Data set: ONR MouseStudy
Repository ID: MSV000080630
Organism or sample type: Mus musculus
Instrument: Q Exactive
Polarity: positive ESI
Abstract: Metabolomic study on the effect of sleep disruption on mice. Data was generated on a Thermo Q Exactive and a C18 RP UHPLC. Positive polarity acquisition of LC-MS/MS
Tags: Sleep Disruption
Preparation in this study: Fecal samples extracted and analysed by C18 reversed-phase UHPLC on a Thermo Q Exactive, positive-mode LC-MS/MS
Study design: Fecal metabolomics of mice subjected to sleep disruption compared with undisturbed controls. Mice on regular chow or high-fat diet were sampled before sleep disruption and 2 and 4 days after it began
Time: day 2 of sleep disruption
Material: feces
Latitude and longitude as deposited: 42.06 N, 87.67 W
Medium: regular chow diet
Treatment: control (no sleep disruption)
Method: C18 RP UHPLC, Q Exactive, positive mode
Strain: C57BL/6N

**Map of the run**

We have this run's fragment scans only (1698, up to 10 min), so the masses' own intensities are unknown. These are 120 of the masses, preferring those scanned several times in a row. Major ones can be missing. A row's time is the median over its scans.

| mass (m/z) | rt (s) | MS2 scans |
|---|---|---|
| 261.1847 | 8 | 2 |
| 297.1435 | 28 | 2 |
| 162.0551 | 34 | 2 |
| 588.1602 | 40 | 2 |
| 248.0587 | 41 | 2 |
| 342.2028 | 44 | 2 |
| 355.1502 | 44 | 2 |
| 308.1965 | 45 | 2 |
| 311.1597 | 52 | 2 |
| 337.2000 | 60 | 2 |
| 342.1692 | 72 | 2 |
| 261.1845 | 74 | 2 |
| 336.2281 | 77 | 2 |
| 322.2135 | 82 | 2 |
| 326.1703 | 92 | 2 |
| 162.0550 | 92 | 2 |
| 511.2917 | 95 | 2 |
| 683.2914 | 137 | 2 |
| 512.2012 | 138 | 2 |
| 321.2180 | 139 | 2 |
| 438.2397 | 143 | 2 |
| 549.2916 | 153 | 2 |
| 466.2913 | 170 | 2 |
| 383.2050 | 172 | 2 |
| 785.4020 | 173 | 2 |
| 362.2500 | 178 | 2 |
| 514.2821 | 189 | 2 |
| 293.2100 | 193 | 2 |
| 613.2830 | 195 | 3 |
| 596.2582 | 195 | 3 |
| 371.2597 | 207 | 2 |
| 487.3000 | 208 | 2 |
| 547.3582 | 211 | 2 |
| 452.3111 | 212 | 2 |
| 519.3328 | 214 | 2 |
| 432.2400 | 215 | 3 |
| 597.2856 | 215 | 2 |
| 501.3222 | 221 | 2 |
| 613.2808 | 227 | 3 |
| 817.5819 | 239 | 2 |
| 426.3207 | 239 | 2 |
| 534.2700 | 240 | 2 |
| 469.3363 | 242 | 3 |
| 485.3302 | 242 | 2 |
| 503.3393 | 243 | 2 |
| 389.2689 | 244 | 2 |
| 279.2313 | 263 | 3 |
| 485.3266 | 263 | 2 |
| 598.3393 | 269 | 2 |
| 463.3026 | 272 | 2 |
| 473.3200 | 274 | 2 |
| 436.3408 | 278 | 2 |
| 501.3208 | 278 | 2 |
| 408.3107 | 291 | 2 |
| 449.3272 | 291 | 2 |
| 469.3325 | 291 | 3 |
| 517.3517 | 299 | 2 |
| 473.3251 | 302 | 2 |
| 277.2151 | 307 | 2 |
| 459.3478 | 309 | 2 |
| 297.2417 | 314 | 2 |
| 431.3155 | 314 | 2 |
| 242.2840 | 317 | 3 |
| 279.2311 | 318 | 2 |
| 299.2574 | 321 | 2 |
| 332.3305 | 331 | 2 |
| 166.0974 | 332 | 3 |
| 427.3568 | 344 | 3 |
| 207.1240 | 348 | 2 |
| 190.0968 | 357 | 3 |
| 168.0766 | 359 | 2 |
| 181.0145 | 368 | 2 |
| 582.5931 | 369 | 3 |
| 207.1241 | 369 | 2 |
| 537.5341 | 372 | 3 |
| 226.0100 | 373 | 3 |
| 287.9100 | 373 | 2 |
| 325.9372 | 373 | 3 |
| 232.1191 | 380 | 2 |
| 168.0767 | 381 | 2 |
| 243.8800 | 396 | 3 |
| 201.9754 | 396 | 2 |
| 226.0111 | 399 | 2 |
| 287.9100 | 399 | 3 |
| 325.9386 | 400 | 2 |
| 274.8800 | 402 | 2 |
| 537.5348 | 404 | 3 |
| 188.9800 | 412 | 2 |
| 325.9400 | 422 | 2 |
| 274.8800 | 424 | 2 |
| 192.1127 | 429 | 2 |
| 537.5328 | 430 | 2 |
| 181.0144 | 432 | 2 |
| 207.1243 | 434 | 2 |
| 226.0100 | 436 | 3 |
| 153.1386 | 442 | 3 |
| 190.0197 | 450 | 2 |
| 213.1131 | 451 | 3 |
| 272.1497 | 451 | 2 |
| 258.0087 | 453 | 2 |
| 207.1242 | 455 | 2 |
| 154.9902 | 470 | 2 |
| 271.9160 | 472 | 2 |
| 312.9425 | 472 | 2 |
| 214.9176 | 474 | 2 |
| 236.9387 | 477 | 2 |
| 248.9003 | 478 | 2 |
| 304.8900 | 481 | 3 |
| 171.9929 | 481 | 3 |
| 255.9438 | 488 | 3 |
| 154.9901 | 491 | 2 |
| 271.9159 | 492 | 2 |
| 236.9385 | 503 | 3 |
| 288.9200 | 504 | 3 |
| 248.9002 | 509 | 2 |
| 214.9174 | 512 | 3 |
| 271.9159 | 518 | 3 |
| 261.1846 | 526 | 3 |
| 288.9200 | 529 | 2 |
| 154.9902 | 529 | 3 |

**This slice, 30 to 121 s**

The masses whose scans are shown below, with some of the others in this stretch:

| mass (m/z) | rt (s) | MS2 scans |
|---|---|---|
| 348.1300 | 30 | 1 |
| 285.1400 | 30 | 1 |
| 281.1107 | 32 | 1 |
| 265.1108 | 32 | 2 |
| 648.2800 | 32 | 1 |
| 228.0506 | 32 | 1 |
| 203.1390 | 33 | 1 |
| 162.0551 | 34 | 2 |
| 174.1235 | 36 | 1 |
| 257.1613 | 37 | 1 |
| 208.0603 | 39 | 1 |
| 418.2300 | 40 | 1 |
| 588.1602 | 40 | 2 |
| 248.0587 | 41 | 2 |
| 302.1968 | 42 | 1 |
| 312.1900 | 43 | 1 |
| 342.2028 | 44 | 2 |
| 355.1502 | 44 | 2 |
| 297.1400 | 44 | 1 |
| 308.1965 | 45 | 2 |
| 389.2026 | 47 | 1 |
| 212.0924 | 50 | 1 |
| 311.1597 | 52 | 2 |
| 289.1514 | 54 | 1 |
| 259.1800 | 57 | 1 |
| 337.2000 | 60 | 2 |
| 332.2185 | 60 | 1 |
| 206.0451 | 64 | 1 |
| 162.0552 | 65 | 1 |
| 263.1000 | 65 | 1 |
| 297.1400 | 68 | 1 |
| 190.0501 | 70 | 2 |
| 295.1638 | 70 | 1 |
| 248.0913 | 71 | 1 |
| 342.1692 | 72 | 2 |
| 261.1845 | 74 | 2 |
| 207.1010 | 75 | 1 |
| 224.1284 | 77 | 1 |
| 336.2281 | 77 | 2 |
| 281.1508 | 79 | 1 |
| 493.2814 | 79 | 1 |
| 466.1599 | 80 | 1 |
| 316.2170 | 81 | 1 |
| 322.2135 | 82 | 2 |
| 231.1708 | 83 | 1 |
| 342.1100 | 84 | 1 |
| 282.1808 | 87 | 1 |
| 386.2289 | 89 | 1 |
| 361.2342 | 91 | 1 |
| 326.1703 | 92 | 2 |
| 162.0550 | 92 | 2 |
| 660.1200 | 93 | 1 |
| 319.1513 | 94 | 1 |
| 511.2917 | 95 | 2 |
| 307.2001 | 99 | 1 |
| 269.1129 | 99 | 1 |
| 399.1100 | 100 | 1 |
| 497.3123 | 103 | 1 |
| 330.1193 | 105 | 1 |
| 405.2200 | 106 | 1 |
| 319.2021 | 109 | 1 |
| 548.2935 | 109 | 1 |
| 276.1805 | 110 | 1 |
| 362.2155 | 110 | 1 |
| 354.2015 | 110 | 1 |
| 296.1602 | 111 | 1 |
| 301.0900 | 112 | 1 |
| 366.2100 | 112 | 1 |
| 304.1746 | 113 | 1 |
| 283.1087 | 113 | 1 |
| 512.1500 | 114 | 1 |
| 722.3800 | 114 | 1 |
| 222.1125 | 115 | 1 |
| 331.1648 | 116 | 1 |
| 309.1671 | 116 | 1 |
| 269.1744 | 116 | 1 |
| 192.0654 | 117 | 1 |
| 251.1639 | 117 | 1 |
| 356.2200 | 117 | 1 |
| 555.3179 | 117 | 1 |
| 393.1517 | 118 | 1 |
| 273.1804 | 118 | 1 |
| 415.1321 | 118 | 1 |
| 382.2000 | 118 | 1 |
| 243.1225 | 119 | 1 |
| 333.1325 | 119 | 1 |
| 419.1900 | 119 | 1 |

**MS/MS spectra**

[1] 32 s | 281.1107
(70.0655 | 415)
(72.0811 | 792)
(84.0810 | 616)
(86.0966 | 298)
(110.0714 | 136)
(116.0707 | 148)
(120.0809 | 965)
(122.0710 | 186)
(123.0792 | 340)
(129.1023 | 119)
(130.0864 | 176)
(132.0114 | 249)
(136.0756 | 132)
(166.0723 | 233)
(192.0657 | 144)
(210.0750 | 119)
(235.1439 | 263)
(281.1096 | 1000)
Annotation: Fragments with one fitting formula: 122.0710 C6H8N3+, 120.0809 C8H10N+, 116.0707 C5H10NO2+, 86.0966 C5H12N+, 84.0810 C5H10N+, 72.0811 C4H10N+, 70.0655 C4H8N+.

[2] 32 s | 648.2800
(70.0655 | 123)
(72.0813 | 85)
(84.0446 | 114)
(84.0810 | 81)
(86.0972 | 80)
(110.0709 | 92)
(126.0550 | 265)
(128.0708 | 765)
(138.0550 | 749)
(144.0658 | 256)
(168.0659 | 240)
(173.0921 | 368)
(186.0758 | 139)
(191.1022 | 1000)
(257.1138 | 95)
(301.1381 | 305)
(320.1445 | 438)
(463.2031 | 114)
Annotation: Fragments with one fitting formula: 144.0658 C6H10NO3+, 110.0709 C5H8N3+, 86.0972 C5H12N+, 84.0810 C5H10N+, 84.0446 C4H6NO+, 72.0813 C4H10N+, 70.0655 C4H8N+.

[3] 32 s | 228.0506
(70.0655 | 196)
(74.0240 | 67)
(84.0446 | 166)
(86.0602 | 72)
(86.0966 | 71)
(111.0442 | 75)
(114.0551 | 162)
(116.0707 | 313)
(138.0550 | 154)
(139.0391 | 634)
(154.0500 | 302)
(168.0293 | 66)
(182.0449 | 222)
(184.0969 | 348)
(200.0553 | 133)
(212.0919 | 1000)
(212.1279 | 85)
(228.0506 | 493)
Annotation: C9H10NO6+; most likely C9H9NO6 as [M+H]+. No structure assigned.

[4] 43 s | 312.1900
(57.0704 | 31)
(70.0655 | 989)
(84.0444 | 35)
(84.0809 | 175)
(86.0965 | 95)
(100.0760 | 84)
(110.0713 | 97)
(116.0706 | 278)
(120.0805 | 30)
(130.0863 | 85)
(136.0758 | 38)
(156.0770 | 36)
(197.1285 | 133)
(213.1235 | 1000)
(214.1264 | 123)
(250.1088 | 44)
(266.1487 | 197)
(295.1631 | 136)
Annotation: C15H25N3O4, [M+H]+: Val-pro-pro or an isomer (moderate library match). CC(C)C(N)C(=O)N1CCCC1C(=O)N1CCCC1C(=O)O.
Peak assignments:
m/z 213.1235 C10H17N2O3+ (C5H9NO lost)
m/z 197.1285 C10H17N2O2+
m/z 116.0706 C5H10NO2+
m/z 70.0655 C4H8N+

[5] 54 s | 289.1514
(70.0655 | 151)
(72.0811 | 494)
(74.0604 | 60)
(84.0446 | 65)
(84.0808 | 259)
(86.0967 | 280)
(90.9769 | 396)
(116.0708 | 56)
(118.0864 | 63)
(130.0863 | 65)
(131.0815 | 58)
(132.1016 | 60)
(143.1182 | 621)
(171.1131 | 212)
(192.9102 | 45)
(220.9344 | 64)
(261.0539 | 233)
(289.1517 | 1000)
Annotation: C14H22N2NaO3+; most likely C14H22N2O3 as [M+Na]+. No structure assigned. Another ion of the same compound would help confirm this. Confidence 0.91.
Peak assignments:
m/z 289.1517 C14H22N2NaO3+ (precursor)
m/z 171.1131 C8H15N2O2+
m/z 143.1182 C7H15N2O+
m/z 132.1016 C6H14NO2+
m/z 131.0815 C5H11N2O2+
m/z 130.0863 C6H12NO2+
m/z 118.0864 C5H12NO2+
m/z 116.0708 C5H10NO2+
m/z 86.0967 C5H12N+
m/z 84.0808 C5H10N+
m/z 84.0446 C4H6NO+
m/z 74.0604 C3H8NO+
m/z 72.0811 C4H10N+
m/z 70.0655 C4H8N+

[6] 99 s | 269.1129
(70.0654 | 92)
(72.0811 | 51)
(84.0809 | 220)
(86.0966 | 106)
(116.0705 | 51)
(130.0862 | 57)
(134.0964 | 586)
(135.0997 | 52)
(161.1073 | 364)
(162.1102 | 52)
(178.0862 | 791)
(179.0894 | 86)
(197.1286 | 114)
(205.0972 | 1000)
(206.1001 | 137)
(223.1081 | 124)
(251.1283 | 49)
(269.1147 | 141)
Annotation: C12H17N2O5+; most likely C12H16N2O5 as [M+H]+. No structure assigned. Confidence 0.98. Likely class: Carboxylic acids and derivatives.
Peak assignments:
m/z 269.1147 C12H17N2O5+ (precursor)
m/z 223.1081 C11H15N2O3+ (CH2O2 lost)
m/z 205.0972 C11H13N2O2+ (CH2O2 + H2O lost)
m/z 197.1286 C10H17N2O2+ (C2O3 lost)
m/z 178.0862 C10H12NO2+ (C2H5NO3 lost)
m/z 161.1073 C10H13N2+
m/z 134.0964 C9H12N+
m/z 130.0862 C6H12NO2+
m/z 116.0705 C5H10NO2+
m/z 86.0966 C5H12N+
m/z 84.0809 C5H10N+
m/z 72.0811 C4H10N+
m/z 70.0654 C4H8N+
Structure candidates for C12H16N2O5 [M+H]+, most likely first:
18% NC(CCCCn1c(C=O)ccc1C(=O)O)C(=O)O (in silico)
82% other

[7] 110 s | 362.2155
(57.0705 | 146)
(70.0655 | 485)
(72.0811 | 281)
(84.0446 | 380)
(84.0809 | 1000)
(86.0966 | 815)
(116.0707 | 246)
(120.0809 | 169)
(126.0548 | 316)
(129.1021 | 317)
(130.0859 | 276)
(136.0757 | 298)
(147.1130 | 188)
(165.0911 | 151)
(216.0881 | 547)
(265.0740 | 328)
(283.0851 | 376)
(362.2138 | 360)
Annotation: Likely the lipid CAR 10:1;O3 (C17H31NO7, [M+H]+). This scan alone may not settle the call. Confidence 0.80.
Peak assignments:
m/z 362.2138 C17H32NO7+ (precursor)
m/z 216.0881 C9H14NO5+
m/z 165.0911 C10H13O2+
m/z 136.0757 C8H10NO+
m/z 130.0859 C6H12NO2+
m/z 126.0548 C6H8NO2+
m/z 120.0809 C8H10N+
m/z 116.0707 C5H10NO2+
m/z 86.0966 C5H12N+
m/z 84.0809 C5H10N+
m/z 84.0446 C4H6NO+
m/z 72.0811 C4H10N+
m/z 70.0655 C4H8N+
m/z 57.0705 C4H9+

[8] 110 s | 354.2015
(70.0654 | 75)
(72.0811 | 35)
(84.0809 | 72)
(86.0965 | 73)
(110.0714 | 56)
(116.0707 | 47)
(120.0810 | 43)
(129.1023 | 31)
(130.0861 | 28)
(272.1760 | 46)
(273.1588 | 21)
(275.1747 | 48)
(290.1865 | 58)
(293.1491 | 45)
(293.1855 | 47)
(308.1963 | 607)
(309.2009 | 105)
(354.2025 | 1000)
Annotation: Ion formula probably C15H29N3NaO5+. This scan alone may not settle the call. Confidence 0.71.
Peak assignments:
m/z 354.2025 C15H29N3NaO5+ (precursor)
m/z 308.1963 C14H27N3NaO3+ (CH2O2 lost)
m/z 293.1855 C14H26N2NaO3+ (CH3NO2 lost)
m/z 293.1491 C13H22N2NaO4+ (C2H7NO lost)
m/z 275.1747 C14H24N2NaO2+ (CH5NO3 lost)
m/z 130.0861 C6H12NO2+
m/z 129.1023 C6H13N2O+
m/z 120.0810 C8H10N+
m/z 116.0707 C5H10NO2+
m/z 110.0714 C5H8N3+
m/z 86.0965 C5H12N+
m/z 84.0809 C5H10N+
m/z 72.0811 C4H10N+
m/z 70.0654 C4H8N+

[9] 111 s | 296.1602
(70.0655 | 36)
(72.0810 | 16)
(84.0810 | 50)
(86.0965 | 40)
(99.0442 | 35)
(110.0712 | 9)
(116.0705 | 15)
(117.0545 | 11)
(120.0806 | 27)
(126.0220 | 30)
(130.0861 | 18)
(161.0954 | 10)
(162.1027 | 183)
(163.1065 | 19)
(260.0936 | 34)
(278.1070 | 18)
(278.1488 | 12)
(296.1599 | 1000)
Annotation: Ion formula probably C14H22N3O4+. This scan alone may not settle the call. Confidence 0.82.
Peak assignments:
m/z 296.1599 C14H22N3O4+ (precursor)
m/z 278.1488 C14H20N3O3+ (H2O lost)
m/z 162.1027 C9H12N3+
m/z 161.0954 C11H13O+
m/z 130.0861 C6H12NO2+
m/z 120.0806 C8H10N+
m/z 117.0545 C5H9O3+
m/z 116.0705 C5H10NO2+
m/z 110.0712 C5H8N3+
m/z 99.0442 C5H7O2+
m/z 86.0965 C5H12N+
m/z 84.0810 C5H10N+
m/z 72.0810 C4H10N+
m/z 70.0655 C4H8N+

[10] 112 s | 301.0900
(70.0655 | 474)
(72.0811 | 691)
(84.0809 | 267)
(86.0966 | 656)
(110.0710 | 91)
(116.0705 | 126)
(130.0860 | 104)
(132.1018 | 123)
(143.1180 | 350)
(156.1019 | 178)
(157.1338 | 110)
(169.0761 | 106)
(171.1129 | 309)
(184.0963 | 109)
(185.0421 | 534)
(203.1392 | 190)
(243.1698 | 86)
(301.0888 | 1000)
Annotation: Fragments with one fitting formula: 116.0705 C5H10NO2+, 86.0966 C5H12N+, 84.0809 C5H10N+, 72.0811 C4H10N+, 70.0655 C4H8N+.

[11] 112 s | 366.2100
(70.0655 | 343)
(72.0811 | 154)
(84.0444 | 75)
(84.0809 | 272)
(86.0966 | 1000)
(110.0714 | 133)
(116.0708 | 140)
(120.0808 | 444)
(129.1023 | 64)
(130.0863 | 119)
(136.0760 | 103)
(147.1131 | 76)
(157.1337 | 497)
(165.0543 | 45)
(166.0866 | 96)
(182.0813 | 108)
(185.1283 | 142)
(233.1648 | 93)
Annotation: Ion formula probably C14H33NNaO8+. Another ion of the same compound would help confirm this. Confidence 0.88.
Peak assignments:
m/z 182.0813 C9H12NO3+
m/z 166.0866 C9H12NO2+
m/z 165.0543 C9H9O3+
m/z 136.0760 C8H10NO+
m/z 130.0863 C6H12NO2+
m/z 120.0808 C8H10N+
m/z 116.0708 C5H10NO2+
m/z 86.0966 C5H12N+
m/z 84.0809 C5H10N+
m/z 84.0444 C4H6NO+
m/z 72.0811 C4H10N+
m/z 70.0655 C4H8N+

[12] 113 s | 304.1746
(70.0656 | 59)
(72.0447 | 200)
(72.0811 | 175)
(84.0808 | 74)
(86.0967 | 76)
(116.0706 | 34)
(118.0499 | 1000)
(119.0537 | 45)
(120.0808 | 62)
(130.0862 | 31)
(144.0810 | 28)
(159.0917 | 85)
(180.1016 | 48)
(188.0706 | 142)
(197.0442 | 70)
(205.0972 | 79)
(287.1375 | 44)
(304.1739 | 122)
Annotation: Ion formula probably C14H26NO6+. Confidence 0.62.
Peak assignments:
m/z 304.1739 C14H26NO6+ (precursor)
m/z 188.0706 C11H10NO2+
m/z 120.0808 C8H10N+
m/z 118.0499 C4H8NO3+
m/z 86.0967 C5H12N+
m/z 84.0808 C5H10N+
m/z 72.0811 C4H10N+
m/z 72.0447 C3H6NO+
m/z 70.0656 C4H8N+
Structure candidates for C14H25NO6 [M+H]+, most likely first:
23% CC(C)(C)OC(=O)CN(CC(=O)O)CC(=O)OC(C)(C)C
77% other

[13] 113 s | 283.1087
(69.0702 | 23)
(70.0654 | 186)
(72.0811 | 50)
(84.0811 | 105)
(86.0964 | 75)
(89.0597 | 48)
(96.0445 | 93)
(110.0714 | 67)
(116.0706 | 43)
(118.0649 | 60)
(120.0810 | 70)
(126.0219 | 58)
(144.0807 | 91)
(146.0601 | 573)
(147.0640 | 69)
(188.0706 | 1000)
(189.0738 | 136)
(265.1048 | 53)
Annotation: Fragments with one fitting formula: 144.0807 C10H10N+, 120.0810 C8H10N+, 118.0649 C8H8N+, 86.0964 C5H12N+, 84.0811 C5H10N+, 72.0811 C4H10N+, 70.0654 C4H8N+. Ranked ion formulas (unconfirmed): C16H15N2O3+, score 0.16.

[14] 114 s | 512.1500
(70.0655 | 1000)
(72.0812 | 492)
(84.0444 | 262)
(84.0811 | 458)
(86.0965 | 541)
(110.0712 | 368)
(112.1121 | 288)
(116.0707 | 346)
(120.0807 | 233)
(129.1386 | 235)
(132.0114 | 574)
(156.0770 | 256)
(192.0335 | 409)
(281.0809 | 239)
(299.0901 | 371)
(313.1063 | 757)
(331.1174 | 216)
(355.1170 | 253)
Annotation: Fragments with one fitting formula: 129.1386 C7H17N2+, 120.0807 C8H10N+, 116.0707 C5H10NO2+, 112.1121 C7H14N+, 86.0965 C5H12N+, 84.0811 C5H10N+, 84.0444 C4H6NO+, 72.0812 C4H10N+, 70.0655 C4H8N+.

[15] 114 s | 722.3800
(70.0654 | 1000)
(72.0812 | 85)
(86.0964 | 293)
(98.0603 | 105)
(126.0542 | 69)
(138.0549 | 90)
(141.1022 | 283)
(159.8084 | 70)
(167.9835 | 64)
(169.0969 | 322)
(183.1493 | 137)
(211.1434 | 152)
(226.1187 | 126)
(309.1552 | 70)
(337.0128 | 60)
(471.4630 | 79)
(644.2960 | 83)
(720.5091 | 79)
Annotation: Fragments with one fitting formula: 86.0964 C5H12N+, 72.0812 C4H10N+, 70.0654 C4H8N+.

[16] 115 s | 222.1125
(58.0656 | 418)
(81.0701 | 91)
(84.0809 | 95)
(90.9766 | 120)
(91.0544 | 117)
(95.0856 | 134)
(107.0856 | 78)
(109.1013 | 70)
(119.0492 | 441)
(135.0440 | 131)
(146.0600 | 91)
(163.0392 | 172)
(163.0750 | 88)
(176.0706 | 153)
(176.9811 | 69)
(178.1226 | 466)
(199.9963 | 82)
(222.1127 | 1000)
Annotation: Ion formula probably C12H16NO3+. Confidence 0.74.
Peak assignments:
m/z 222.1127 C12H16NO3+ (precursor)
m/z 178.1226 C11H16NO+ (CO2 lost)
m/z 176.0706 C10H10NO2+ (C2H6O lost)
m/z 163.0750 C10H11O2+ (C2H5NO lost)
m/z 163.0392 C9H7O3+ (C3H9N lost)
m/z 146.0600 C9H8NO+ (C3H8O2 lost)
m/z 135.0440 C8H7O2+ (C4H9NO lost)
m/z 119.0492 C8H7O+
m/z 109.1013 C8H13+
m/z 107.0856 C8H11+
m/z 95.0856 C7H11+
m/z 91.0544 C7H7+
m/z 84.0809 C5H10N+
m/z 81.0701 C6H9+
m/z 58.0656 C3H8N+

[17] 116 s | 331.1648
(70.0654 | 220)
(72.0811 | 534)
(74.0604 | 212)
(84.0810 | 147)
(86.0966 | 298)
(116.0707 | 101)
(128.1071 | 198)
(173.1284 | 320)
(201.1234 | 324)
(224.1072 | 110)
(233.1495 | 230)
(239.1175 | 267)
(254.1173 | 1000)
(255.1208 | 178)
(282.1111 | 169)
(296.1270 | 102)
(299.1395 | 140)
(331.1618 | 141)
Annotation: Losses from the precursor: CH4O to 299.1395, H2O + NH3 to 296.1270. Ranked ion formulas (unconfirmed): C18H23N2O4+, score 0.77. If right, neutral C18H22N2O4, [M+H]+. Under C18H23N2O4+: fragment formulas: 299.1395 C17H19N2O3+, 296.1270 C18H18NO3+, 282.1111 C17H16NO3+, 254.1173 C16H16NO2+, 239.1175 C15H15N2O+, 224.1072 C15H14NO+, 201.1234 C9H17N2O3+, 173.1284 C8H17N2O2+, 128.1071 C7H14NO+, 116.0707 C5H10NO2+, 86.0966 C5H12N+, 84.0810 C5H10N+, 74.0604 C3H8NO+, 72.0811 C4H10N+, 70.0654 C4H8N+.

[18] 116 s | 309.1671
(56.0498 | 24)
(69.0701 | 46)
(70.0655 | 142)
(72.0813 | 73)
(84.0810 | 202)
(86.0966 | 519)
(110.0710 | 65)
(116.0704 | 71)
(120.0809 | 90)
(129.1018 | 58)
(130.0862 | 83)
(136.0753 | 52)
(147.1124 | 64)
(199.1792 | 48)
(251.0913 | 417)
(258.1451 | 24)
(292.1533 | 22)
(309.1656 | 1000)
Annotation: Ion formula probably C12H25N2O7+. The call may need more than this one scan. Confidence 0.54.
Peak assignments:
m/z 309.1656 C12H25N2O7+ (precursor)
m/z 147.1124 C6H15N2O2+
m/z 136.0753 C8H10NO+
m/z 130.0862 C6H12NO2+
m/z 129.1018 C6H13N2O+
m/z 120.0809 C8H10N+
m/z 116.0704 C5H10NO2+
m/z 86.0966 C5H12N+
m/z 84.0810 C5H10N+
m/z 72.0813 C4H10N+
m/z 70.0655 C4H8N+
m/z 69.0701 C5H9+
m/z 56.0498 C3H6N+
Structure candidates for C12H24N2O7 [M+H]+, most likely first:
29% fructosyl-lysine, NC(CCCCNCC(=O)C(O)C(O)C(O)CO)C(=O)O
71% other

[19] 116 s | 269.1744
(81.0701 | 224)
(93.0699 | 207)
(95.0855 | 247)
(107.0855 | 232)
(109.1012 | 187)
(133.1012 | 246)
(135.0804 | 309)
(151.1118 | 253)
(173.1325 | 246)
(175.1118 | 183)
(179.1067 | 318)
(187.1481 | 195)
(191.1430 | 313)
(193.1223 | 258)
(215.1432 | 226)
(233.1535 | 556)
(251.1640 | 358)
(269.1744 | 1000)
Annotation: Losses from the precursor: H2O to 251.1640, 2 H2O to 233.1535, 3 H2O to 215.1432. Fragments with one fitting formula: 133.1012 C10H13+, 109.1012 C8H13+, 107.0855 C8H11+, 95.0855 C7H11+, 93.0699 C7H9+, 81.0701 C6H9+.

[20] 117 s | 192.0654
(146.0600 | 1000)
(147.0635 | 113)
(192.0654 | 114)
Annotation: Tentatively 5-hydroxyindole-3-acetic acid, O=C(O)Cc1c[nH]c2ccc(O)cc12 (C10H9NO3, [M+H]+). Confidence 0.52.
Peak assignments:
m/z 192.0654 C10H10NO3+ (precursor)
m/z 146.0600 C9H8NO+ (CH2O2 lost)
Structure candidates for C10H9NO3 [M+H]+, most likely first:
52% 5-hydroxyindole-3-acetic acid, O=C(O)Cc1c[nH]c2ccc(O)cc12
4% (2-oxo-2,3-dihydro-1H-indol-3-yl)acetic acid, O=C(O)CC1C(O)=Nc2ccccc21
44% other

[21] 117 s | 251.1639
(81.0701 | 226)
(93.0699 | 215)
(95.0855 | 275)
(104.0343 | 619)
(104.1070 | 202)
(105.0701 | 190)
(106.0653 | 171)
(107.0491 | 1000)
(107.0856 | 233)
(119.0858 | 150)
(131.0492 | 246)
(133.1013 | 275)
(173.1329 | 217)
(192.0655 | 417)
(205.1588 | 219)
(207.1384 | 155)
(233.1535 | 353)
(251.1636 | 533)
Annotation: Losses from the precursor: H2O to 233.1535, CH2O2 to 205.1588. Fragments with one fitting formula: 173.1329 C13H17+, 133.1013 C10H13+, 119.0858 C9H11+, 107.0856 C8H11+, 105.0701 C8H9+, 104.1070 C5H14NO+, 95.0855 C7H11+, 93.0699 C7H9+, 81.0701 C6H9+.

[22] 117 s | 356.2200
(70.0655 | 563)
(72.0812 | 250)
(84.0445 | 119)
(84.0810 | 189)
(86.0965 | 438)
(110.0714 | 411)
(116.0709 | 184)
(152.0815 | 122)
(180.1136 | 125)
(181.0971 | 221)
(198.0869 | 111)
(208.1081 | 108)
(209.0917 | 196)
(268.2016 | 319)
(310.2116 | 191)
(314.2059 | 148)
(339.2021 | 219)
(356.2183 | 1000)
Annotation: Ion formula probably C17H30N3O5+. Confidence 0.78.
Peak assignments:
m/z 356.2183 C17H30N3O5+ (precursor)
m/z 314.2059 C15H28N3O4+ (C2H2O lost)
m/z 310.2116 C16H28N3O3+ (CH2O2 lost)
m/z 268.2016 C14H26N3O2+ (C3H4O3 lost)
m/z 209.0917 C10H13N2O3+
m/z 208.1081 C10H14N3O2+
m/z 198.0869 C8H12N3O3+
m/z 181.0971 C9H13N2O2+
m/z 180.1136 C9H14N3O+
m/z 152.0815 C7H10N3O+
m/z 116.0709 C5H10NO2+
m/z 110.0714 C5H8N3+
m/z 86.0965 C5H12N+
m/z 84.0810 C5H10N+
m/z 84.0445 C4H6NO+
m/z 72.0812 C4H10N+
m/z 70.0655 C4H8N+

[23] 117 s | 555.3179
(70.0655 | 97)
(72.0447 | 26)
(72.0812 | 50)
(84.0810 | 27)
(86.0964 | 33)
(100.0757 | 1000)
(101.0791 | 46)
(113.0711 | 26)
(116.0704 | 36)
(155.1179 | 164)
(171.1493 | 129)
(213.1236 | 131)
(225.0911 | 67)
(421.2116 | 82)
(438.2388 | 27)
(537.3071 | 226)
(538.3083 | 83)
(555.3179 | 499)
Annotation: Ion formula probably C30H43N4O6+. This scan alone may not settle the call. Confidence 0.68.
Peak assignments:
m/z 555.3179 C30H43N4O6+ (precursor)
m/z 537.3071 C30H41N4O5+ (H2O lost)
m/z 421.2116 C25H29N2O4+
m/z 225.0911 C15H13O2+
m/z 213.1236 C10H17N2O3+
m/z 171.1493 C9H19N2O+
m/z 155.1179 C8H15N2O+
m/z 100.0757 C5H10NO+
m/z 72.0812 C4H10N+
m/z 70.0655 C4H8N+

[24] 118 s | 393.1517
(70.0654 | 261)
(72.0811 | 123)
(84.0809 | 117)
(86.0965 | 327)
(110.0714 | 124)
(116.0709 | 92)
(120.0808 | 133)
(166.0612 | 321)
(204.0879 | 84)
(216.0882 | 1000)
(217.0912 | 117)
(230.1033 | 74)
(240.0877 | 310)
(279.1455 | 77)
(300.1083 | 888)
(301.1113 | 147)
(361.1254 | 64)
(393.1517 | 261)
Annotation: Tentatively COC(=O)NC(C(=O)OC)C(O)Cc1c(C)nc2n(C)c3nc[nH]c3c(=O)n12 (C16H20N6O6, [M+H]+). Confidence 0.63. Likely class: Carboxylic acids and derivatives.
Peak assignments:
m/z 393.1517 C16H21N6O6+ (precursor)
m/z 361.1254 C15H17N6O5+ (CH4O lost)
m/z 300.1083 C14H14N5O3+ (C2H7NO3 lost)
m/z 279.1455 C13H19N4O3+
m/z 166.0612 C7H8N3O2+
m/z 120.0808 C8H10N+
m/z 116.0709 C5H10NO2+
m/z 110.0714 C5H8N3+
m/z 86.0965 C5H12N+
m/z 84.0809 C5H10N+
m/z 72.0811 C4H10N+
m/z 70.0654 C4H8N+
Structure candidates for C16H20N6O6 [M+H]+, most likely first:
63% COC(=O)NC(C(=O)OC)C(O)Cc1c(C)nc2n(C)c3nc[nH]c3c(=O)n12
37% other

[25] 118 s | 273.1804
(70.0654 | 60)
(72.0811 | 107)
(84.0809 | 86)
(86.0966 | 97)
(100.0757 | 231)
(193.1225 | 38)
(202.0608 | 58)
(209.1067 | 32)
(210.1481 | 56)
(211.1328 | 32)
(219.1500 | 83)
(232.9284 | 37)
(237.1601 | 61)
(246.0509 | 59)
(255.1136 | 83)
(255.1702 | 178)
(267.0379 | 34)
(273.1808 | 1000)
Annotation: Ion formula probably C13H25N2O4+. Confidence 0.70.
Peak assignments:
m/z 273.1808 C13H25N2O4+ (precursor)
m/z 255.1702 C13H23N2O3+ (H2O lost)
m/z 237.1601 C13H21N2O2+ (2 H2O lost)
m/z 219.1500 C13H19N2O+ (3 H2O lost)
m/z 211.1328 C12H19O3+ (CH6N2O lost)
m/z 210.1481 C12H20NO2+ (CH5NO2 lost)
m/z 193.1225 C12H17O2+
m/z 100.0757 C5H10NO+
m/z 86.0966 C5H12N+
m/z 84.0809 C5H10N+
m/z 72.0811 C4H10N+
m/z 70.0654 C4H8N+

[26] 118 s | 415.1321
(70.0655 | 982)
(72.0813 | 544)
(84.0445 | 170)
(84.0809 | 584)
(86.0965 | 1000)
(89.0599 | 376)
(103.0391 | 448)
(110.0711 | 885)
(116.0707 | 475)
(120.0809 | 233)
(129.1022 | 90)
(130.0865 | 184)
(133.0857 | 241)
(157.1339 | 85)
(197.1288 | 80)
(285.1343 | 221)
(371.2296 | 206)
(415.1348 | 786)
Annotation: Comes out with scan 24, and the two masses fit one molecule, C16H20N6O6, as [M+H]+ there and [M+Na]+ here. Tentatively COC(=O)NC(C(=O)OC)C(O)Cc1c(C)nc2n(C)c3nc[nH]c3c(=O)n12 (C16H20N6O6, [M+Na]+). Confidence 0.61. Likely class: Carboxylic acids and derivatives. Another ion of the same compound would help confirm this.
Peak assignments:
m/z 415.1348 C16H20N6NaO6+ (precursor)
m/z 197.1288 C10H17N2O2+
m/z 157.1339 C8H17N2O+
m/z 133.0857 C6H13O3+
m/z 130.0865 C6H12NO2+
m/z 129.1022 C6H13N2O+
m/z 120.0809 C8H10N+
m/z 116.0707 C5H10NO2+
m/z 110.0711 C5H8N3+
m/z 103.0391 C4H7O3+
m/z 89.0599 C4H9O2+
m/z 86.0965 C5H12N+
m/z 84.0809 C5H10N+
m/z 84.0445 C4H6NO+
m/z 72.0813 C4H10N+
m/z 70.0655 C4H8N+

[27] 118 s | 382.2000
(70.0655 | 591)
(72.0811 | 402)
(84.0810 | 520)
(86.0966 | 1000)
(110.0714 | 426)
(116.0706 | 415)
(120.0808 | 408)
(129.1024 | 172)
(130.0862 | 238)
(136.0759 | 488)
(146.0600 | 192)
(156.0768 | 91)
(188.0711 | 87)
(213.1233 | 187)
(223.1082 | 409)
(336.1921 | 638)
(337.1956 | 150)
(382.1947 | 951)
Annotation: Tentatively Ser-Tyr-Ile, CCC(C)C(NC(=O)C(Cc1ccc(O)cc1)NC(=O)C(N)CO)C(=O)O or a related isomer (C18H27N3O6, [M+H]+). Confidence 0.51.
Peak assignments:
m/z 382.1947 C18H28N3O6+ (precursor)
m/z 336.1921 C17H26N3O4+ (CH2O2 lost)
m/z 223.1082 C11H15N2O3+
m/z 213.1233 C10H17N2O3+
m/z 188.0711 C11H10NO2+
m/z 156.0768 C6H10N3O2+
m/z 146.0600 C9H8NO+
m/z 136.0759 C8H10NO+
m/z 130.0862 C6H12NO2+
m/z 129.1024 C6H13N2O+
m/z 120.0808 C8H10N+
m/z 116.0706 C5H10NO2+
m/z 110.0714 C5H8N3+
m/z 86.0966 C5H12N+
m/z 84.0810 C5H10N+
m/z 72.0811 C4H10N+
m/z 70.0655 C4H8N+

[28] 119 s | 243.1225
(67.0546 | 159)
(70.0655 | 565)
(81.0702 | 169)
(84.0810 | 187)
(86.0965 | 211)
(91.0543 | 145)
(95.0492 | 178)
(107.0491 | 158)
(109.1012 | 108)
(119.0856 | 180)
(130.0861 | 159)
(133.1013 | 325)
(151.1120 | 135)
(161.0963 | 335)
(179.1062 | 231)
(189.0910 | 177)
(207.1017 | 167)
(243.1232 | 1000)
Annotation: Losses from the precursor: 2 H2O to 207.1017, 3 H2O to 189.0910, CH2O2 + H2O to 179.1062, C6H10O5 to 81.0702. Fragments with one fitting formula: 133.1013 C10H13+, 119.0856 C9H11+, 109.1012 C8H13+, 91.0543 C7H7+, 86.0965 C5H12N+, 84.0810 C5H10N+, 81.0702 C6H9+, 70.0655 C4H8N+, 67.0546 C5H7+.

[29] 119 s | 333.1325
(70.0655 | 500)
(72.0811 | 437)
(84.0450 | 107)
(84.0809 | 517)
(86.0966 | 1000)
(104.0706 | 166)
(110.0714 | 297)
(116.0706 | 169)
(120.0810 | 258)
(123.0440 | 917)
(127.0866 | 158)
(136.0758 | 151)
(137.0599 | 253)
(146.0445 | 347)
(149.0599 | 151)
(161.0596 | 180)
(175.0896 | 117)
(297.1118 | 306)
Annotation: Losses from the precursor: 2 H2O to 297.1118. Fragments with one fitting formula: 120.0810 C8H10N+, 116.0706 C5H10NO2+, 104.0706 C4H10NO2+, 86.0966 C5H12N+, 84.0809 C5H10N+, 84.0450 C4H6NO+, 72.0811 C4H10N+, 70.0655 C4H8N+.

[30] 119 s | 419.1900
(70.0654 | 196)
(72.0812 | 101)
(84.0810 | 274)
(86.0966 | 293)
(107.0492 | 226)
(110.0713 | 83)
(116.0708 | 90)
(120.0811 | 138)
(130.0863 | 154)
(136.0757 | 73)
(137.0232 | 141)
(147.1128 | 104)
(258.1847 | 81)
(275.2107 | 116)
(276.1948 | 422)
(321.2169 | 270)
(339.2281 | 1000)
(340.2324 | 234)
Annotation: Fragments with one fitting formula: 147.1128 C6H15N2O2+, 120.0811 C8H10N+, 116.0708 C5H10NO2+, 86.0966 C5H12N+, 84.0810 C5H10N+, 72.0812 C4H10N+, 70.0654 C4H8N+.

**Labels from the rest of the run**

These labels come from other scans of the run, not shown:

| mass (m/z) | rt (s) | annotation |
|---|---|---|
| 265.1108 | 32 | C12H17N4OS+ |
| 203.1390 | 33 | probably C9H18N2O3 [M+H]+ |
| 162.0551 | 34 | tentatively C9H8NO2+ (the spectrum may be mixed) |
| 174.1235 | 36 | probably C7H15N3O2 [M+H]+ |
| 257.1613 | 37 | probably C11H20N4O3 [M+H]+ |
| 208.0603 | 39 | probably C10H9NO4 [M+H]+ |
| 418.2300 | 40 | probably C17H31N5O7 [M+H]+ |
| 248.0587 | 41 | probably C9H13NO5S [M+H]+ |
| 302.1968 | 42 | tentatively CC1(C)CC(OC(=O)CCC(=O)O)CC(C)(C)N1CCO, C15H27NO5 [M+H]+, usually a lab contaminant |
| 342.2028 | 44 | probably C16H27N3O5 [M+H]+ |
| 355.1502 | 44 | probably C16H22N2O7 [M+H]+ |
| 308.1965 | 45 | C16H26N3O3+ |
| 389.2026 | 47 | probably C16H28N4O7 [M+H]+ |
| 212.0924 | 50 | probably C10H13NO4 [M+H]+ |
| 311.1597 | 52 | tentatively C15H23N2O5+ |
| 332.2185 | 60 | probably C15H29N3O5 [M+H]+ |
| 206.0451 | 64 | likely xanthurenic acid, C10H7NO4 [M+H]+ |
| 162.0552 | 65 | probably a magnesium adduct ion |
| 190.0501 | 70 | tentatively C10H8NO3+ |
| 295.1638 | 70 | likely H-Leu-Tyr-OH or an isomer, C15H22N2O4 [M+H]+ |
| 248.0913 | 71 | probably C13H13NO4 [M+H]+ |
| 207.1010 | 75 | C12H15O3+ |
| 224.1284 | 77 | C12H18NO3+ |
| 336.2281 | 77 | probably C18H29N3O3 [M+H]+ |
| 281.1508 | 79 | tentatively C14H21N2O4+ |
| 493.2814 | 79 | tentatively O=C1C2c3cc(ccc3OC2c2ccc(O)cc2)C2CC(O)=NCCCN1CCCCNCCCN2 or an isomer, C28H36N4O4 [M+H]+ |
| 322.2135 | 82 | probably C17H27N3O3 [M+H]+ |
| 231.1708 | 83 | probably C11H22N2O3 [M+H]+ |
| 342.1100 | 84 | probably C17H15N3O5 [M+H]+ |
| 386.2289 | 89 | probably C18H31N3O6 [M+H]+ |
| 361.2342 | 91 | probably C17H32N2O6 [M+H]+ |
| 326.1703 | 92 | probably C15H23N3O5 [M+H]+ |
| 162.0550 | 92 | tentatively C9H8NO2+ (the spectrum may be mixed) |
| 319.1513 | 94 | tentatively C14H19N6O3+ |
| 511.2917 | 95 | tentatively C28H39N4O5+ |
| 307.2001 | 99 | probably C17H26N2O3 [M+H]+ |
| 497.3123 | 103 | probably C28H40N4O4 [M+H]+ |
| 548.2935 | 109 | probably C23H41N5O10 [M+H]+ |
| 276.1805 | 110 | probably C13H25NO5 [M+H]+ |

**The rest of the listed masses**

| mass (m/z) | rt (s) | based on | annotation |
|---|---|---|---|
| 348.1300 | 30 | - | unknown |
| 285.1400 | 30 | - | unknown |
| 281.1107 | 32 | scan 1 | unknown |
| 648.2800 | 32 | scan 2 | unknown |
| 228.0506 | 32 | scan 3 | probably C9H9NO6 [M+H]+ |
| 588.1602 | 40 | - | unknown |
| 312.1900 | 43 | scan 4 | tentatively Val-pro-pro or an isomer, C15H25N3O4 [M+H]+ |
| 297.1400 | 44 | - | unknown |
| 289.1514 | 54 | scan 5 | probably C14H22N2O3 [M+Na]+ |
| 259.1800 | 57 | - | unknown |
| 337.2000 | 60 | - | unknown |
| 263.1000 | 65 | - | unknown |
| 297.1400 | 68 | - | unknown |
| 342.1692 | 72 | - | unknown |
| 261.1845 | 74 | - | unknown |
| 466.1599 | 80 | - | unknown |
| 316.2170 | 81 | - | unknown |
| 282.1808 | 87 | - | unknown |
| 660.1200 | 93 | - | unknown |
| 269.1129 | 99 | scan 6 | probably C12H16N2O5 [M+H]+ |
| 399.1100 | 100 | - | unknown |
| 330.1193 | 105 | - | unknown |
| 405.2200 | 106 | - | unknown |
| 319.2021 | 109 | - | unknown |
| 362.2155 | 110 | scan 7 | likely CAR 10:1;O3, C17H31NO7 [M+H]+ |
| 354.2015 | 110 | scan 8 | tentatively C15H29N3NaO5+ |
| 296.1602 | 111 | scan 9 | tentatively C14H22N3O4+ |
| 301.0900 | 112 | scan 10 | unknown |
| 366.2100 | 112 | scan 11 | tentatively C14H33NNaO8+ |
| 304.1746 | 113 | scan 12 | tentatively C14H26NO6+ |
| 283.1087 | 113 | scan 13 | unknown |
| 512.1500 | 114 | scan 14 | unknown |
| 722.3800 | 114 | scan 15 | unknown |
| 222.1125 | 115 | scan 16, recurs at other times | tentatively C12H16NO3+ (perhaps background, or a peak's tail) |
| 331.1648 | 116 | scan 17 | unknown |
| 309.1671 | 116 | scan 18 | tentatively C12H25N2O7+ |
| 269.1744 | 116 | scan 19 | unknown |
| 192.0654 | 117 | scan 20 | tentatively 5-hydroxyindole-3-acetic acid, C10H9NO3 [M+H]+ |
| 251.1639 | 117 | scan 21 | unknown |
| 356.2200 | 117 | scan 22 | tentatively C17H30N3O5+ |
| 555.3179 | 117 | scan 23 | tentatively C30H43N4O6+ |
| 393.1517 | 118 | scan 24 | tentatively COC(=O)NC(C(=O)OC)C(O)Cc1c(C)nc2n(C)c3nc[nH]c3c(=O)n12, C16H20N6O6 [M+H]+ |
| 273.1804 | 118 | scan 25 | tentatively C13H25N2O4+ |
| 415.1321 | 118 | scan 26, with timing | probably [M+Na]+ of the molecule that gives 393.1517 (C16H20N6O6) |
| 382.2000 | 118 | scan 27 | tentatively Ser-Tyr-Ile or an isomer, C18H27N3O6 [M+H]+ |
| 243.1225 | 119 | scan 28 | unknown |
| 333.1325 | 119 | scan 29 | unknown |
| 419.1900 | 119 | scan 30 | unknown |

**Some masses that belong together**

- At 118 s, 2 masses probably come from one molecule, tentatively COC(=O)NC(C(=O)OC)C(O)Cc1c(C)nc2n(C)c3nc[nH]c3c(=O)n12 (C16H20N6O6): 393.1517 [M+H]+ and 415.1321 [M+Na]+.